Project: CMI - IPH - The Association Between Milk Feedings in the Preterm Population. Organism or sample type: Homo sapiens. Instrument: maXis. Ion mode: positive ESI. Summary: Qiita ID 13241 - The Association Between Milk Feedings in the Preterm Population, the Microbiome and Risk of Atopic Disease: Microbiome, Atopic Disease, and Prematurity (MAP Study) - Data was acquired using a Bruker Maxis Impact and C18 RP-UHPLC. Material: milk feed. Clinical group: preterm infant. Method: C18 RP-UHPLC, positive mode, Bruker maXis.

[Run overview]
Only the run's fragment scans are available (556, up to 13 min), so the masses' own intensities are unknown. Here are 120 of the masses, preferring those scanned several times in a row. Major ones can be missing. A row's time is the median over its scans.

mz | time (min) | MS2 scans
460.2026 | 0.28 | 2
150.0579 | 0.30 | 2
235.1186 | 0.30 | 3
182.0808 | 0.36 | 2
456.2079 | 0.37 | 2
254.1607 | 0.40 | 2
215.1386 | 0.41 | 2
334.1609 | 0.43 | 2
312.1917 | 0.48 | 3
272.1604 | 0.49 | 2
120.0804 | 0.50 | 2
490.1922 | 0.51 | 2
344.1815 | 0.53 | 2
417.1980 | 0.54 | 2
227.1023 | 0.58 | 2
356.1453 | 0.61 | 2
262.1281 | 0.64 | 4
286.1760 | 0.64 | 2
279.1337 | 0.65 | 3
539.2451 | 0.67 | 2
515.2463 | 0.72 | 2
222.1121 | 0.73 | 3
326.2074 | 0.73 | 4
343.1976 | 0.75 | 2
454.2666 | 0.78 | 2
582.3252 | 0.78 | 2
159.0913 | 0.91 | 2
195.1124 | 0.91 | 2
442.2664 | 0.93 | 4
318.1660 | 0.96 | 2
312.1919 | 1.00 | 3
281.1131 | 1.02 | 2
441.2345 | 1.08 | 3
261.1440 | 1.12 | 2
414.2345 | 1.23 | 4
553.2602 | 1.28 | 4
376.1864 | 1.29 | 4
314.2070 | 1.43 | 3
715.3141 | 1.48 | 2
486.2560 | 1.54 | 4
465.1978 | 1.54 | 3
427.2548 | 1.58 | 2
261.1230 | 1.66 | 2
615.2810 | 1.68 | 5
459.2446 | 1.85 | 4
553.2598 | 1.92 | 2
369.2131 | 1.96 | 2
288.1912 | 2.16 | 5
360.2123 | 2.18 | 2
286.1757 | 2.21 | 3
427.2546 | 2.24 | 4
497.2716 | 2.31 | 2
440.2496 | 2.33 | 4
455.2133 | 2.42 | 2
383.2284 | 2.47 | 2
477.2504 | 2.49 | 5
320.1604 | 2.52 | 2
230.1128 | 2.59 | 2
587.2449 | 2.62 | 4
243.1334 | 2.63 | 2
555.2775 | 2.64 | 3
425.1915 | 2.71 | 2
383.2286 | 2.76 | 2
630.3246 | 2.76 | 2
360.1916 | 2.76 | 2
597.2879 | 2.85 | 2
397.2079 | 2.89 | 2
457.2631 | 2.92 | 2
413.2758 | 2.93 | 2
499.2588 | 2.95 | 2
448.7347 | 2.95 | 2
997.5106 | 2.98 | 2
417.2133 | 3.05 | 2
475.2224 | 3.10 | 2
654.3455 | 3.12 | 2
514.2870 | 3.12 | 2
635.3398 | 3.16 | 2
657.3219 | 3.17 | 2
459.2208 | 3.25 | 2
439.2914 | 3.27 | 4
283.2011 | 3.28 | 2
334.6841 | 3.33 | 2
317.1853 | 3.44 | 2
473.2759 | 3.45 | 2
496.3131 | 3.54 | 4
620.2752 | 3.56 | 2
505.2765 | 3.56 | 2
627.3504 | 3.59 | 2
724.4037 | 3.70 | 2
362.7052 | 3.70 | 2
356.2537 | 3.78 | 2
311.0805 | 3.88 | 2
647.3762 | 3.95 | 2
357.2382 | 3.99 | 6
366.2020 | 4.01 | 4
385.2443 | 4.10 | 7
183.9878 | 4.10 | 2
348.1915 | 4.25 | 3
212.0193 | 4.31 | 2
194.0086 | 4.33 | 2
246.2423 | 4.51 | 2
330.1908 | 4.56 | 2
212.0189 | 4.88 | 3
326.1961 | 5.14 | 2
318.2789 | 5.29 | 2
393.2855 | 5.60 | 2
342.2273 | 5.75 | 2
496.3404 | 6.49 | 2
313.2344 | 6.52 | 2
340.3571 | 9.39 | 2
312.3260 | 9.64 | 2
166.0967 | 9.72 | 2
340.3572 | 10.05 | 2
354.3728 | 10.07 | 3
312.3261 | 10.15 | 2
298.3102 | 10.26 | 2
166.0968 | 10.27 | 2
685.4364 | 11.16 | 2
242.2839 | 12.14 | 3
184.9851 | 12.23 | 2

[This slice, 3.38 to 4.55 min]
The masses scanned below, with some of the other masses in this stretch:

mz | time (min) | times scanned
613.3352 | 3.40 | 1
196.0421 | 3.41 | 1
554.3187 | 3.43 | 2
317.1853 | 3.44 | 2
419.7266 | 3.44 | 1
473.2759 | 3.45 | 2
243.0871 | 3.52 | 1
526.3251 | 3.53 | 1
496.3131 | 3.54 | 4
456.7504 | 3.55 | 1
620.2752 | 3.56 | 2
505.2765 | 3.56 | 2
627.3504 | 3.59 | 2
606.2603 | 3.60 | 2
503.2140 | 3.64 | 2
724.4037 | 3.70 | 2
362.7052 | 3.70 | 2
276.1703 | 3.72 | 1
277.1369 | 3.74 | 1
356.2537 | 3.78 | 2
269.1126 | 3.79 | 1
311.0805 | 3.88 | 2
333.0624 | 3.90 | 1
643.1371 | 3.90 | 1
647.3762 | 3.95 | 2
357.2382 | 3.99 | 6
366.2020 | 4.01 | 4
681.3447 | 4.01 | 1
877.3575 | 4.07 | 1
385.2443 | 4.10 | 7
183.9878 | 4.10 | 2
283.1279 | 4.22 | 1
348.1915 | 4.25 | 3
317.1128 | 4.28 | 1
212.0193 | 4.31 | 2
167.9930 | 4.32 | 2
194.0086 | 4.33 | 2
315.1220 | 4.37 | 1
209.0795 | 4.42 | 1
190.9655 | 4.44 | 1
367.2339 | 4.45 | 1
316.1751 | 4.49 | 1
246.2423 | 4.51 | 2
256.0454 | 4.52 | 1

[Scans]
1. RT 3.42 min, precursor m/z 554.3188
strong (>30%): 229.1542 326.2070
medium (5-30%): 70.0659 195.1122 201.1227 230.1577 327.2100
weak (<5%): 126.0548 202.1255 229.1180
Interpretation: C26H44N5O8+; most likely C26H43N5O8 as [M+H]+. No structure assigned. Class: Polypeptides.
Assigned peaks:
  326.2070: C16H28N3O4+
  229.1542: C11H21N2O3+
  229.1180: C10H17N2O4+
  201.1227: C9H17N2O3+
  195.1122: C10H15N2O2+
  126.0548: C6H8NO2+
  70.0659: C4H8N+
Structure candidates for C26H43N5O8 [M+H]+, most likely first:
  CCC(C)C(NC(=O)C1CCCN1C(=O)C1CCCN1C(=O)C(NC(=O)C(N)CC(=O)O)C(C)CC)C(=O)O (in silico) 0.08
  CCC(C)C(NC(=O)C(N)CC(=O)O)C(=O)N1CCCC1C(=O)N1CCCC1C(=O)NC(CC(C)C)C(=O)O (in silico) 0.03
  not listed 0.89

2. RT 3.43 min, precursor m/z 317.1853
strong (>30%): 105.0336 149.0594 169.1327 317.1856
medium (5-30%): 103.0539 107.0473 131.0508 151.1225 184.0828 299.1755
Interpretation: Ion formula C18H25N2O3+; adduct and structure open.
Assigned peaks:
  317.1856: precursor
  299.1755: C18H23N2O2+
  184.0828: C8H12N2O3+•
  169.1327: C9H17N2O+
  151.1225: C9H15N2+
  149.0594: C9H9O2+
  105.0336: C7H5O+
  103.0539: C8H7+

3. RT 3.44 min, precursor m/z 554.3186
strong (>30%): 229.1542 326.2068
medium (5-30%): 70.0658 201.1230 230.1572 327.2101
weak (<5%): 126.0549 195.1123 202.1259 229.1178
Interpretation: C26H44N5O8+; most likely C26H43N5O8 as [M+H]+. No structure assigned. Class: Polypeptides.
Assigned peaks:
  326.2068: C16H28N3O4+
  229.1542: C11H21N2O3+
  229.1178: C10H17N2O4+
  201.1230: C9H17N2O3+
  126.0549: C6H8NO2+
  70.0658: C4H8N+
Structure candidates for C26H43N5O8 [M+H]+, most likely first:
  CCC(C)C(NC(=O)C1CCCN1C(=O)C1CCCN1C(=O)C(NC(=O)C(N)CC(=O)O)C(C)CC)C(=O)O (in silico) 0.08
  CCC(C)C(NC(=O)C(N)CC(=O)O)C(=O)N1CCCC1C(=O)N1CCCC1C(=O)NC(CC(C)C)C(=O)O (in silico) 0.03
  not listed 0.89

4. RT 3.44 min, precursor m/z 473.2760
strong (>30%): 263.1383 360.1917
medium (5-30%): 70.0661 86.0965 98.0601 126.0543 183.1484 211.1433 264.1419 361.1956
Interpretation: C25H37N4O5+; most likely C25H36N4O5 as [M+H]+. No structure assigned. Class: Polypeptides.
Assigned peaks:
  360.1917: C19H26N3O4+
  263.1383: C14H19N2O3+
  211.1433: C11H19N2O2+
  183.1484: C10H19N2O+
  126.0543: C6H8NO2+
  98.0601: C5H8NO+
  86.0965: C5H12N+
Structure candidates for C25H36N4O5 [M+H]+, most likely first:
  CCC(C)C(N)C(=O)N1CCCC1C(=O)N1CCCC1C(=O)NC(Cc1ccccc1)C(=O)O (in silico) 0.06
  CC(C)CC(N)C(=O)N1CCCC1C(=O)N1CCCC1C(=O)NC(Cc1ccccc1)C(=O)O (in silico) 0.05
  not listed 0.89

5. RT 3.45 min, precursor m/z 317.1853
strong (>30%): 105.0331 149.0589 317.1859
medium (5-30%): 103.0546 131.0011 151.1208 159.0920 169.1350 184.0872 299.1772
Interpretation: Ion formula C18H25N2O3+; adduct and structure open.
Assigned peaks:
  317.1859: precursor
  159.0920: C10H11N2+
  149.0589: C9H9O2+
  105.0331: C7H5O+
  103.0546: C8H7+

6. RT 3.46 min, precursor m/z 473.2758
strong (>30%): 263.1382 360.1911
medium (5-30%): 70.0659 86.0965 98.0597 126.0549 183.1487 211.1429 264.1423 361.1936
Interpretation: C25H37N4O5+; most likely C25H36N4O5 as [M+H]+. No structure assigned. Class: Polypeptides.
Assigned peaks:
  360.1911: C19H26N3O4+
  263.1382: C14H19N2O3+
  211.1429: C11H19N2O2+
  183.1487: C10H19N2O+
  126.0549: C6H8NO2+
  98.0597: C5H8NO+
  86.0965: C5H12N+
  70.0659: C4H8N+
Structure candidates for C25H36N4O5 [M+H]+, most likely first:
  CCC(C)C(N)C(=O)N1CCCC1C(=O)N1CCCC1C(=O)NC(Cc1ccccc1)C(=O)O (in silico) 0.06
  CC(C)CC(N)C(=O)N1CCCC1C(=O)N1CCCC1C(=O)NC(Cc1ccccc1)C(=O)O (in silico) 0.05
  not listed 0.89

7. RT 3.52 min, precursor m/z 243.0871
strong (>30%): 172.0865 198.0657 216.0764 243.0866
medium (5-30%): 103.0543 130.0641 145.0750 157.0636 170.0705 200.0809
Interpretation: lumichrome, C12H10N4O2, [M+H]+, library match (level 2). SMILES Cc1cc2nc3nc(O)nc(O)c3nc2cc1C. Belongs to Organoheterocyclic compounds / Pteridines and derivatives.
Assigned peaks:
  243.0866: precursor
  216.0764: C11H10N3O2+
  200.0809: C11H10N3O+
  198.0657: C11H8N3O+
  172.0865: C10H10N3+
  170.0705: C10H8N3+
  145.0750: C9H9N2+
  130.0641: C9H8N+
  103.0543: C8H7+

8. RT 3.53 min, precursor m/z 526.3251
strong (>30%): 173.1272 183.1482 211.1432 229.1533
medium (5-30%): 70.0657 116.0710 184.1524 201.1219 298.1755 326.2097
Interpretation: C25H44N5O7+; most likely C25H43N5O7 as [M+H]+. No structure assigned. A better scan would help confirm this.
Assigned peaks:
  298.1755: C14H24N3O4+
  229.1533: C11H21N2O3+
  211.1432: C11H19N2O2+
  183.1482: C10H19N2O+
  173.1272: C8H17N2O2+
  116.0710: C5H10NO2+
  70.0657: C4H8N+

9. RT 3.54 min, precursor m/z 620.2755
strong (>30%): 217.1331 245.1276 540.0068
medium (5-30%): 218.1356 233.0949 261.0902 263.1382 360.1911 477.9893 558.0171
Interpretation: C29H42N5O8S+; most likely C29H41N5O8S as [M+H]+. No structure assigned. Class: Polypeptides.
Assigned peaks:
  263.1382: C14H19N2O3+
  245.1276: C14H17N2O2+
  217.1331: C13H17N2O+
Structure candidates for C29H41N5O8S [M+H]+, most likely first:
  CSCCC(NC(=O)C(N)CCC(=O)O)C(=O)N1CCCC1C(=O)NC(Cc1ccccc1)C(=O)N1CCCC1C(=O)O (in silico) 0.23
  not listed 0.77

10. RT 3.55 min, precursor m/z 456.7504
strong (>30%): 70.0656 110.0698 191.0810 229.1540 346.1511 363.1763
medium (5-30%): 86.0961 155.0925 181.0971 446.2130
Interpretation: Small ions: 155.0925 C6H11N4O+, 86.0961 C5H12N+, 70.0656 C4H8N+. Possible markers: 86.0961 (leucine or isoleucine immonium), 70.0656 (proline immonium).

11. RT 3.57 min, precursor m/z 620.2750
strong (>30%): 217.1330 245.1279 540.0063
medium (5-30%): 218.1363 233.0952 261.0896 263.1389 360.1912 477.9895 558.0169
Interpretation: C29H42N5O8S+; most likely C29H41N5O8S as [M+H]+. No structure assigned. Class: Polypeptides.
Assigned peaks:
  263.1389: C14H19N2O3+
  245.1279: C14H17N2O2+
  217.1330: C13H17N2O+
Structure candidates for C29H41N5O8S [M+H]+, most likely first:
  CSCCC(NC(=O)C(N)CCC(=O)O)C(=O)N1CCCC1C(=O)NC(Cc1ccccc1)C(=O)N1CCCC1C(=O)O (in silico) 0.23
  not listed 0.77

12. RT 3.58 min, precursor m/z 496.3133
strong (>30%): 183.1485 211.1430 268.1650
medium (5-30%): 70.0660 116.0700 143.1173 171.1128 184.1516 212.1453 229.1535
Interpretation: C24H42N5O6+; most likely C24H41N5O6 as [M+H]+. No structure assigned. Class: Polypeptides.
Assigned peaks:
  268.1650: C13H22N3O3+
  229.1535: C11H21N2O3+
  211.1430: C11H19N2O2+
  183.1485: C10H19N2O+
  171.1128: C8H15N2O2+
  143.1173: C7H15N2O+
  116.0700: C5H10NO2+

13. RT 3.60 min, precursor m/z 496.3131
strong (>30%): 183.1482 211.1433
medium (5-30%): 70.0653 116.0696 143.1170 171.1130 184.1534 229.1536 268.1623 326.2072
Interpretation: C24H42N5O6+; most likely C24H41N5O6 as [M+H]+. No structure assigned. Class: Polypeptides.
Assigned peaks:
  326.2072: C16H28N3O4+
  229.1536: C11H21N2O3+
  211.1433: C11H19N2O2+
  183.1482: C10H19N2O+
  171.1130: C8H15N2O2+
  143.1170: C7H15N2O+
  116.0696: C5H10NO2+
  70.0653: C4H8N+

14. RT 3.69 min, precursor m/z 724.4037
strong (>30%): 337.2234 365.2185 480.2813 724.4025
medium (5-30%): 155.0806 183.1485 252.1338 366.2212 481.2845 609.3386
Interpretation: C37H54N7O8+; most likely C37H53N7O8 as [M+H]+. No structure assigned. Class: Polypeptides.
Assigned peaks:
  724.4025: precursor
  480.2813: C23H38N5O6+
  365.2185: C18H29N4O4+
  337.2234: C17H29N4O3+
  252.1338: C12H18N3O3+
  183.1485: C10H19N2O+
  155.0806: C7H11N2O2+
Structure candidates for C37H53N7O8 [M+H]+, most likely first:
  CCC(C)C(NC(=O)C1CCCN1C(=O)CNC(=O)C1CCCN1C(=O)C(Cc1ccccc1)NC(=O)C1CCCN1)C(=O)N1CCCC1C(=O)O (in silico) 0.15
  CC(C)CC(NC(=O)C1CCCN1C(=O)CNC(=O)C1CCCN1C(=O)C(Cc1ccccc1)NC(=O)C1CCCN1)C(=O)N1CCCC1C(=O)O (in silico) 0.03
  not listed 0.82

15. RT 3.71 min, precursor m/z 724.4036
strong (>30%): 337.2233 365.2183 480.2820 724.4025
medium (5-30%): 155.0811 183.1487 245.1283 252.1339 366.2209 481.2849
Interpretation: C37H54N7O8+; most likely C37H53N7O8 as [M+H]+. No structure assigned. Class: Polypeptides.
Assigned peaks:
  724.4025: precursor
  365.2183: C18H29N4O4+
  337.2233: C17H29N4O3+
  252.1339: C12H18N3O3+
  245.1283: C14H17N2O2+
  183.1487: C10H19N2O+
  155.0811: C7H11N2O2+
Structure candidates for C37H53N7O8 [M+H]+, most likely first:
  CCC(C)C(NC(=O)C1CCCN1C(=O)CNC(=O)C1CCCN1C(=O)C(Cc1ccccc1)NC(=O)C1CCCN1)C(=O)N1CCCC1C(=O)O (in silico) 0.15
  CC(C)CC(NC(=O)C1CCCN1C(=O)CNC(=O)C1CCCN1C(=O)C(Cc1ccccc1)NC(=O)C1CCCN1)C(=O)N1CCCC1C(=O)O (in silico) 0.03
  not listed 0.82

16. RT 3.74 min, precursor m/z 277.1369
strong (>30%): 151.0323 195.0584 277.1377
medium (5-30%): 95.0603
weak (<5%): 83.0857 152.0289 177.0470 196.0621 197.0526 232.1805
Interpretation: C15H21N2OS+; most likely C15H20N2OS as [M+H]+. No structure assigned.
Assigned peaks:
  277.1377: precursor
  195.0584: C9H11N2OS+
  151.0323: C7H7N2S+
  95.0603: C5H7N2+
Structure candidates for C15H20N2OS [M+H]+, most likely first:
  2-(2-cyclohexylsulfanylbenzimidazol-1-yl)ethanol, OCCn1c(SC2CCCCC2)nc2ccccc21 0.36
  not listed 0.64

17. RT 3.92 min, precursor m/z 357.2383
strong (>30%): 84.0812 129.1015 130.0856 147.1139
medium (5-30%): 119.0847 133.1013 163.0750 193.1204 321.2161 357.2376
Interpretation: C18H33N2O5+; most likely C18H32N2O5 as [M+H]+. No structure assigned. Class: Carboxylic acids and derivatives.
Assigned peaks:
  357.2376: precursor
  321.2161: C18H29N2O3+
  163.0750: C10H11O2+
  133.1013: C10H13+
  130.0856: C6H12NO2+
  129.1015: C6H13N2O+
  119.0847: C9H11+
  84.0812: C5H10N+

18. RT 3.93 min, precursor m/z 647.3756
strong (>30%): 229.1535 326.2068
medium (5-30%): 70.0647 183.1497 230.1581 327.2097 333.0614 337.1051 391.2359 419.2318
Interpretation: C32H51N6O8+; most likely C32H50N6O8 as [M+H]+. No structure assigned. Class: Polypeptides.
Assigned peaks:
  333.0614: C17H9N4O4+
  326.2068: C16H28N3O4+
  229.1535: C11H21N2O3+
  183.1497: C10H19N2O+
  70.0647: C4H8N+

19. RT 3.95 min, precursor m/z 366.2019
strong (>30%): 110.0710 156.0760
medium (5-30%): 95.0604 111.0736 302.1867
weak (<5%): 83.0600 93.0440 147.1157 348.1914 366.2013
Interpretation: C18H28N3O5+; most likely C18H27N3O5 as [M+H]+. No structure assigned. Class: Carboxylic acids and derivatives.
Assigned peaks:
  366.2013: precursor
  348.1914: C18H26N3O4+
  302.1867: C17H24N3O2+
  156.0760: C6H10N3O2+
  110.0710: C5H8N3+
  95.0604: C5H7N2+
  83.0600: C4H7N2+

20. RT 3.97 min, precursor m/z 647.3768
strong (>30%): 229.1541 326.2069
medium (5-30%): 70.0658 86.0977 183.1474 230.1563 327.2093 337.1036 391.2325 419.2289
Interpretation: C32H51N6O8+; most likely C32H50N6O8 as [M+H]+. No structure assigned. Class: Polypeptides.
Assigned peaks:
  419.2289: C21H31N4O5+
  326.2069: C16H28N3O4+
  229.1541: C11H21N2O3+
  70.0658: C4H8N+

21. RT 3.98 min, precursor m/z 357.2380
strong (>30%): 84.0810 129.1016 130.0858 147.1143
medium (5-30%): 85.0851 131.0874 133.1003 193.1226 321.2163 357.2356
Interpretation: C18H33N2O5+; most likely C18H32N2O5 as [M+H]+. No structure assigned. Class: Carboxylic acids and derivatives.
Assigned peaks:
  357.2356: precursor
  321.2163: C18H29N2O3+
  193.1226: C12H17O2+
  133.1003: C10H13+
  130.0858: C6H12NO2+
  129.1016: C6H13N2O+
  84.0810: C5H10N+

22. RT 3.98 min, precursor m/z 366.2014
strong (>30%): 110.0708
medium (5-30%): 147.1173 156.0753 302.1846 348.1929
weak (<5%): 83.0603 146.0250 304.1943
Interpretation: C18H28N3O5+; most likely C18H27N3O5 as [M+H]+. No structure assigned. Class: Carboxylic acids and derivatives.
Assigned peaks:
  302.1846: C17H24N3O2+
  147.1173: C11H15+
  110.0708: C5H8N3+
  83.0603: C4H7N2+

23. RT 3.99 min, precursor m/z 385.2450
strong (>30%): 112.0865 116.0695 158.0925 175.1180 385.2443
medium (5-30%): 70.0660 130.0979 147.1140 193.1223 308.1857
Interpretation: C18H33N4O5+; most likely C18H32N4O5 as [M+H]+. No structure assigned. Class: Carboxylic acids and derivatives.
Assigned peaks:
  385.2443: precursor
  308.1857: C17H26NO4+
  193.1223: C12H17O2+
  175.1180: C6H15N4O2+
  158.0925: C6H12N3O2+
  130.0979: C5H12N3O+
  116.0695: C5H10NO2+
  112.0865: C5H10N3+

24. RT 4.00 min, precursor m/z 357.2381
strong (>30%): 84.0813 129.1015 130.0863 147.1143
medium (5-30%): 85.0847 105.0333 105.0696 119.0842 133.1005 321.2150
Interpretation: C18H33N2O5+; most likely C18H32N2O5 as [M+H]+. No structure assigned. Class: Carboxylic acids and derivatives.
Assigned peaks:
  133.1005: C10H13+
  130.0863: C6H12NO2+
  129.1015: C6H13N2O+
  105.0696: C8H9+
  105.0333: C7H5O+
  84.0813: C5H10N+

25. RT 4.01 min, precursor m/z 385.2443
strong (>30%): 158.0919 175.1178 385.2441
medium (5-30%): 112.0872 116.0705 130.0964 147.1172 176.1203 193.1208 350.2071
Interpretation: C18H33N4O5+; most likely C18H32N4O5 as [M+H]+. No structure assigned. Class: Carboxylic acids and derivatives.
Assigned peaks:
  385.2441: precursor
  350.2071: C18H28N3O4+
  193.1208: C10H15N3O+•
  175.1178: C6H15N4O2+
  158.0919: C6H12N3O2+
  147.1172: C11H15+
  130.0964: C5H12N3O+
  116.0705: C5H10NO2+
  112.0872: C5H10N3+

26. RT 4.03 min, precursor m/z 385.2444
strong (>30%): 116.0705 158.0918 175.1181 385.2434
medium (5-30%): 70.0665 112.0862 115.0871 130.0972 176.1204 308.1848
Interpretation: C18H33N4O5+; most likely C18H32N4O5 as [M+H]+. No structure assigned. Class: Carboxylic acids and derivatives.
Assigned peaks:
  385.2434: precursor
  308.1848: C17H26NO4+
  175.1181: C6H15N4O2+
  158.0918: C6H12N3O2+
  130.0972: C5H12N3O+
  116.0705: C5H10NO2+
  115.0871: C5H11N2O+
  112.0862: C5H10N3+

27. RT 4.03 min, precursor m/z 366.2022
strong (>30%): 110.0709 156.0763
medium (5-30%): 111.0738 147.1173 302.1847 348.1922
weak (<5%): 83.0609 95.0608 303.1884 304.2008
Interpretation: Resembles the [M+H]+ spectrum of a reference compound (CCCCCCCCCC(=O)N=C(Cc1c[nH]cn1)C(=O)O, m/z 308.1969); the precursor differs by +C2H2O2. (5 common, 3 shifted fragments) Ion C18H28N3O5+, neutral C18H27N3O5. Treat the relationship as a lead only.
Assigned peaks:
  348.1922: C18H26N3O4+
  156.0763: C6H10N3O2+
  110.0709: C5H8N3+
  95.0608: C5H7N2+
  83.0609: C4H7N2+

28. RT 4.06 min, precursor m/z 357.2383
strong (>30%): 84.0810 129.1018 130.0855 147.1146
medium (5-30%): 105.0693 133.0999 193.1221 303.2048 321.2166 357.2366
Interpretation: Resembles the [M+H]+ spectrum of FA 10:1 amide of lysine (m/z 299.2329); the precursor differs by +C2H2O2. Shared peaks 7, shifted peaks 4. Ion C18H33N2O5+, neutral C18H32N2O5. The formula is firmer than the structure.
Assigned peaks:
  357.2366: precursor
  321.2166: C18H29N2O3+
  193.1221: C12H17O2+
  130.0855: C6H12NO2+
  129.1018: C6H13N2O+
  84.0810: C5H10N+

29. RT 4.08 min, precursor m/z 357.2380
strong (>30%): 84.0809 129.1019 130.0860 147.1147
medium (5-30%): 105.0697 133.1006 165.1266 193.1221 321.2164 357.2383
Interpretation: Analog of FA 12:2 amide of lysine; mass difference +31.9898, +O2. (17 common, 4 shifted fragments) Likely C18H32N2O5, observed as [M+H]+. Suggests two more oxygens. The scaffold is a hypothesis.
Assigned peaks:
  357.2383: precursor
  321.2164: C18H29N2O3+
  193.1221: C12H17O2+
  133.1006: C10H13+
  130.0860: C6H12NO2+
  129.1019: C6H13N2O+
  105.0697: C8H9+
  84.0809: C5H10N+

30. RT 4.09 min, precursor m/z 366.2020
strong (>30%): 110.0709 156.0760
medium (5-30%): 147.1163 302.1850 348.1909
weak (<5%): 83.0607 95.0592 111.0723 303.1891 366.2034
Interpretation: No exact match. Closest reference: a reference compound, CCCCCCCCCC(=O)N=C(Cc1c[nH]cn1)C(=O)O ([M+H]+ 308.1969), shifted by +58.0055 (+C2H2O2). 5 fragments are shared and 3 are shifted. Ion C18H28N3O5+, neutral C18H27N3O5. The scaffold is a hypothesis.
Assigned peaks:
  366.2034: precursor
  348.1909: C18H26N3O4+
  156.0760: C6H10N3O2+
  110.0709: C5H8N3+
  95.0592: C5H7N2+
  83.0607: C4H7N2+

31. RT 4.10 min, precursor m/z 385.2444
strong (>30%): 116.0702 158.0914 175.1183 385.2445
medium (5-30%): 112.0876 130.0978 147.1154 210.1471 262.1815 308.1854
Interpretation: C18H33N4O5+; most likely C18H32N4O5 as [M+H]+. No structure assigned. Class: Carboxylic acids and derivatives.
Assigned peaks:
  385.2445: precursor
  308.1854: C17H26NO4+
  210.1471: C10H18N4O+•
  175.1183: C6H15N4O2+
  158.0914: C6H12N3O2+
  130.0978: C5H12N3O+
  116.0702: C5H10NO2+

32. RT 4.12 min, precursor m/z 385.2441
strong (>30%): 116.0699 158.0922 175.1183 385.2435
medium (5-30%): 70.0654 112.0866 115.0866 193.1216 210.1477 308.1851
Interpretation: C18H33N4O5+; most likely C18H32N4O5 as [M+H]+. No structure assigned. Class: Carboxylic acids and derivatives.
Assigned peaks:
  385.2435: precursor
  308.1851: C17H26NO4+
  210.1477: C12H20NO2+
  193.1216: C12H17O2+
  175.1183: C6H15N4O2+
  158.0922: C6H12N3O2+
  116.0699: C5H10NO2+
  115.0866: C5H11N2O+
  112.0866: C5H10N3+
  70.0654: C4H8N+

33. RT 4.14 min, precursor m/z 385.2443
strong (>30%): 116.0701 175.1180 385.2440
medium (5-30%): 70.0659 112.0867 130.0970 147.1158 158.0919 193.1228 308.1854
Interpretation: C18H33N4O5+; most likely C18H32N4O5 as [M+H]+. No structure assigned. Class: Carboxylic acids and derivatives.
Assigned peaks:
  385.2440: precursor
  308.1854: C17H26NO4+
  193.1228: C12H17O2+
  175.1180: C6H15N4O2+
  158.0919: C6H12N3O2+
  147.1158: C11H15+
  130.0970: C5H12N3O+
  116.0701: C5H10NO2+
  112.0867: C5H10N3+
  70.0659: C4H8N+

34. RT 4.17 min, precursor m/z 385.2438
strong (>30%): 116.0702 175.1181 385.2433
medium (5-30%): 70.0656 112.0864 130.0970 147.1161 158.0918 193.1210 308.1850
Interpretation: C18H33N4O5+; most likely C18H32N4O5 as [M+H]+. No structure assigned. Class: Carboxylic acids and derivatives.
Assigned peaks:
  385.2433: precursor
  308.1850: C17H26NO4+
  193.1210: C12H17O2+
  175.1181: C6H15N4O2+
  158.0918: C6H12N3O2+
  147.1161: C11H15+
  130.0970: C5H12N3O+
  116.0702: C5H10NO2+
  112.0864: C5H10N3+
  70.0656: C4H8N+

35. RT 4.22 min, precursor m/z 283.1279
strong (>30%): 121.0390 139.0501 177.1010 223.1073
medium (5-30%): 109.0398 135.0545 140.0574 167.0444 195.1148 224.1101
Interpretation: C13H19N2O5+; most likely C13H18N2O5 as [M+H]+. No structure assigned. Class: Carboxylic acids and derivatives.
Assigned peaks:
  223.1073: C11H15N2O3+
  177.1010: C10H13N2O+
  167.0444: C7H7N2O3+
  139.0501: C6H7N2O2+
  135.0545: C7H7N2O+
  121.0390: C6H5N2O+
  109.0398: C5H5N2O+

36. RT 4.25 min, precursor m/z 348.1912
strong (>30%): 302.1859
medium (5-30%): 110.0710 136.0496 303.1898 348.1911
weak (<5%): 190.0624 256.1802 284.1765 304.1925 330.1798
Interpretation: Best ion formula, uncertain: C18H26N3O4+.
Assigned peaks:
  348.1911: precursor
  302.1859: C17H24N3O2+
  136.0496: C6H6N3O+
  110.0710: C5H8N3+

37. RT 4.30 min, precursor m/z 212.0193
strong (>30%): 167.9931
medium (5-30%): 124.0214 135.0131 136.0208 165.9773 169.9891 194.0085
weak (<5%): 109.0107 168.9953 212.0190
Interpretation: [M+H]+ of C9H9NOS2, probably 2-(1,3-benzothiazol-2-ylsulfanyl)ethanol, OCCSc1nc2ccccc2s1. Class: Benzothiazoles.
Assigned peaks:
  212.0190: precursor
  194.0085: C9H8NS2+
  167.9931: C7H6NS2+
  165.9773: C7H4NS2+
  136.0208: C7H6NS+ (piece *c1nc2ccccc2s1)
  135.0131: C7H5NS+•
  124.0214: C6H6NS+
Structure candidates for C9H9NOS2 [M+H]+, most likely first:
  2-(1,3-benzothiazol-2-ylsulfanyl)ethanol, OCCSc1nc2ccccc2s1 0.73
  1-(1,3-benzothiazol-2-ylsulfanyl)ethanol, CC(O)Sc1nc2ccccc2s1 0.03
  2-(2,1-benzothiazol-3-ylsulfanyl)ethanol, OCCSc1snc2ccccc12 0.03
  not listed 0.21

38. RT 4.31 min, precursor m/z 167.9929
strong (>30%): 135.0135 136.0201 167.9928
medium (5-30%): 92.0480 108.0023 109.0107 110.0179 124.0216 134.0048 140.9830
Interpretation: 2-Mercaptobenzothiazole, C7H5NS2, [M+H]+, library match (level 2). SMILES S=c1[nH]c2ccccc2s1. (Benzothiazoles).
Assigned peaks:
  167.9928: precursor
  140.9830: C6H5S2+
  135.0135: C7H5NS+•
  134.0048: C7H4NS+
  124.0216: C6H6NS+
  110.0179: C6H6S+•
  109.0107: C6H5S+
  108.0023: C6H4S+•

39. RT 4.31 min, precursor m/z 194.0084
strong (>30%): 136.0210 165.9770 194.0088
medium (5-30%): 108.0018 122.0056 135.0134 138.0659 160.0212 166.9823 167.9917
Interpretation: Elutes with scan 37, and the two masses fit one molecule, C9H9NOS2, as [M+H]+ there and [M+H-H2O]+ here. So this ion is probably C9H8NS2+.
Assigned peaks:
  194.0088: precursor
  165.9770: C7H4NS2+
  160.0212: C9H6NS+
  136.0210: C7H6NS+
  122.0056: C6H4NS+
  108.0018: C6H4S+•

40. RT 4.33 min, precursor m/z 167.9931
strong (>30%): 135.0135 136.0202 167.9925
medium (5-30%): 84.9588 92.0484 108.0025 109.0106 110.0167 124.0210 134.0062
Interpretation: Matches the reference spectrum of 2-Mercaptobenzothiazole. Formula C7H5NS2, ion [M+H]+, structure S=c1[nH]c2ccccc2s1. Class: Organoheterocyclic compounds / Benzothiazoles.
Assigned peaks:
  167.9925: precursor
  135.0135: C7H5NS+•
  134.0062: C7H4NS+
  124.0210: C6H6NS+
  109.0106: C6H5S+
  108.0025: C6H4S+•
  92.0484: C6H6N+

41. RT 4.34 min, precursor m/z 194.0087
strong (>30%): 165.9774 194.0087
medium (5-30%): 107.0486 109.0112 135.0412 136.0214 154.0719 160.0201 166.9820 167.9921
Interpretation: Elutes with scan 37, and together they fit one molecule, C9H9NOS2, as [M+H]+ there and [M+H-H2O]+ here. So this ion is probably C9H8NS2+.
Assigned peaks:
  194.0087: precursor
  165.9774: C7H4NS2+
  136.0214: C7H6NS+
  109.0112: C6H5S+

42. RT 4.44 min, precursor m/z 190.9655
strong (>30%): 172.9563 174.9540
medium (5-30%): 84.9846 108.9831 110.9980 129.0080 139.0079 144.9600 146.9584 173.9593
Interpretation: C7H5Cl2O2+; most likely C7H4Cl2O2 as [M+H]+. No structure assigned.

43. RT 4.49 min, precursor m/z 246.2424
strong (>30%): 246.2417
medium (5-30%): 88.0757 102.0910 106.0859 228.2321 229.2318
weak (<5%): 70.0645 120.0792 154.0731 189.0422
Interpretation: Ion formula C14H32NO2+; adduct and structure open.
Assigned peaks:
  246.2417: precursor
  228.2321: C14H30NO+

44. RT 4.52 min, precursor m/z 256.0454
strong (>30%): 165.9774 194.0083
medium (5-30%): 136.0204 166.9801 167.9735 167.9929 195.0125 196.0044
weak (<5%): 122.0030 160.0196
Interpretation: Ranked ion formulas (unconfirmed): C10H10NO7+, score 0.82; C11H14NO2S2+, score 0.13. Top candidate: [M+H]+ of C10H9NO7.

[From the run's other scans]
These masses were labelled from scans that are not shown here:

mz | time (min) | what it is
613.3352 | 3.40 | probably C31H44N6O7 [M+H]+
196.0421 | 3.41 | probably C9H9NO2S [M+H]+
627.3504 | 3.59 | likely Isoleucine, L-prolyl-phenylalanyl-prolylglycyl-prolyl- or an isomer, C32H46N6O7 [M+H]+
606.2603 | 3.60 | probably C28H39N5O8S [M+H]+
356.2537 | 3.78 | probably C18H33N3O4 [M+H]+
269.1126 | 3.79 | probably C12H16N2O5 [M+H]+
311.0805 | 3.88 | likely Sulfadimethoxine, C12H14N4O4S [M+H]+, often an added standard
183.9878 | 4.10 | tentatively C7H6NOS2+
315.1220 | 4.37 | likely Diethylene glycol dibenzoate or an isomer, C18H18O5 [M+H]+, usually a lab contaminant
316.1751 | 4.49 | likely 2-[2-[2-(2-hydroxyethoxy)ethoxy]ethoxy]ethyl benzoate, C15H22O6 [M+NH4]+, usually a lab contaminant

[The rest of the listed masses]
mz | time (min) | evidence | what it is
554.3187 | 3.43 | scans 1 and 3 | probably C26H43N5O8 [M+H]+
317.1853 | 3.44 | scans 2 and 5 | C18H25N2O3+
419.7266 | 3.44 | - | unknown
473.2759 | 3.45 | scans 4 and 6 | probably C25H36N4O5 [M+H]+
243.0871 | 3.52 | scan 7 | putatively lumichrome, C12H10N4O2 [M+H]+
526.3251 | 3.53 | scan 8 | probably C25H43N5O7 [M+H]+
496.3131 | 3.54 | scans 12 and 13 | probably C24H41N5O6 [M+H]+
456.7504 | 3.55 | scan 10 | unknown
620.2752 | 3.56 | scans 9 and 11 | probably C29H41N5O8S [M+H]+
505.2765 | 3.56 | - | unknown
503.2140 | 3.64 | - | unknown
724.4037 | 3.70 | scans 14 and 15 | probably C37H53N7O8 [M+H]+
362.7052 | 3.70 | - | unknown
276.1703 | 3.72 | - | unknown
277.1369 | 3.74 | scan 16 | probably C15H20N2OS [M+H]+
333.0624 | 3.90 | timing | probably [M+Na]+ of the molecule that gives 311.0805 (likely Sulfadimethoxine), often an added standard
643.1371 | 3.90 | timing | probably [2M+Na]+ of the molecule that gives 311.0805 (likely Sulfadimethoxine), often an added standard
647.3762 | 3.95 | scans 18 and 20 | probably C32H50N6O8 [M+H]+
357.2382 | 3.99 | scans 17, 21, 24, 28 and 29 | probably C18H32N2O5 [M+H]+
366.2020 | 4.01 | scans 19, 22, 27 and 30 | probably C18H27N3O5 [M+H]+
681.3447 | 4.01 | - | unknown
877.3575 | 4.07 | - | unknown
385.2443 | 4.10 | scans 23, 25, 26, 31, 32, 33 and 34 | probably C18H32N4O5 [M+H]+
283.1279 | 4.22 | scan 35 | probably C13H18N2O5 [M+H]+
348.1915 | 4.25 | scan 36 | tentatively C18H26N3O4+
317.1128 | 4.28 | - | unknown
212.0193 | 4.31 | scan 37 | likely 2-(1,3-benzothiazol-2-ylsulfanyl)ethanol, C9H9NOS2 [M+H]+, usually a lab contaminant
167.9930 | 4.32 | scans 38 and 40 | putatively 2-Mercaptobenzothiazole, C7H5NS2 [M+H]+, usually a lab contaminant
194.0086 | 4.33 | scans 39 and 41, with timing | probably [M+H-H2O]+ of the molecule that gives 212.0193 (likely 2-(1,3-benzothiazol-2-ylsulfanyl)ethanol), usually a lab contaminant
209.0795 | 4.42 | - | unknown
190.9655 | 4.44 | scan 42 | probably C7H4Cl2O2 [M+H]+
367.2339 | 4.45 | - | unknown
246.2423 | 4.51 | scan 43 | C14H32NO2+
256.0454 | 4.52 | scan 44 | unknown

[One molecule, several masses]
- At 3.88 min, 3 masses probably come from one molecule, likely Sulfadimethoxine (C12H14N4O4S), often an added standard: 311.0805 [M+H]+, 333.0624 [M+Na]+ and 643.1371 [2M+Na]+.
- At 4.31 min, 2 masses probably come from one molecule, likely 2-(1,3-benzothiazol-2-ylsulfanyl)ethanol (C9H9NOS2), usually a lab contaminant: 212.0193 [M+H]+ and 194.0086 [M+H-H2O]+.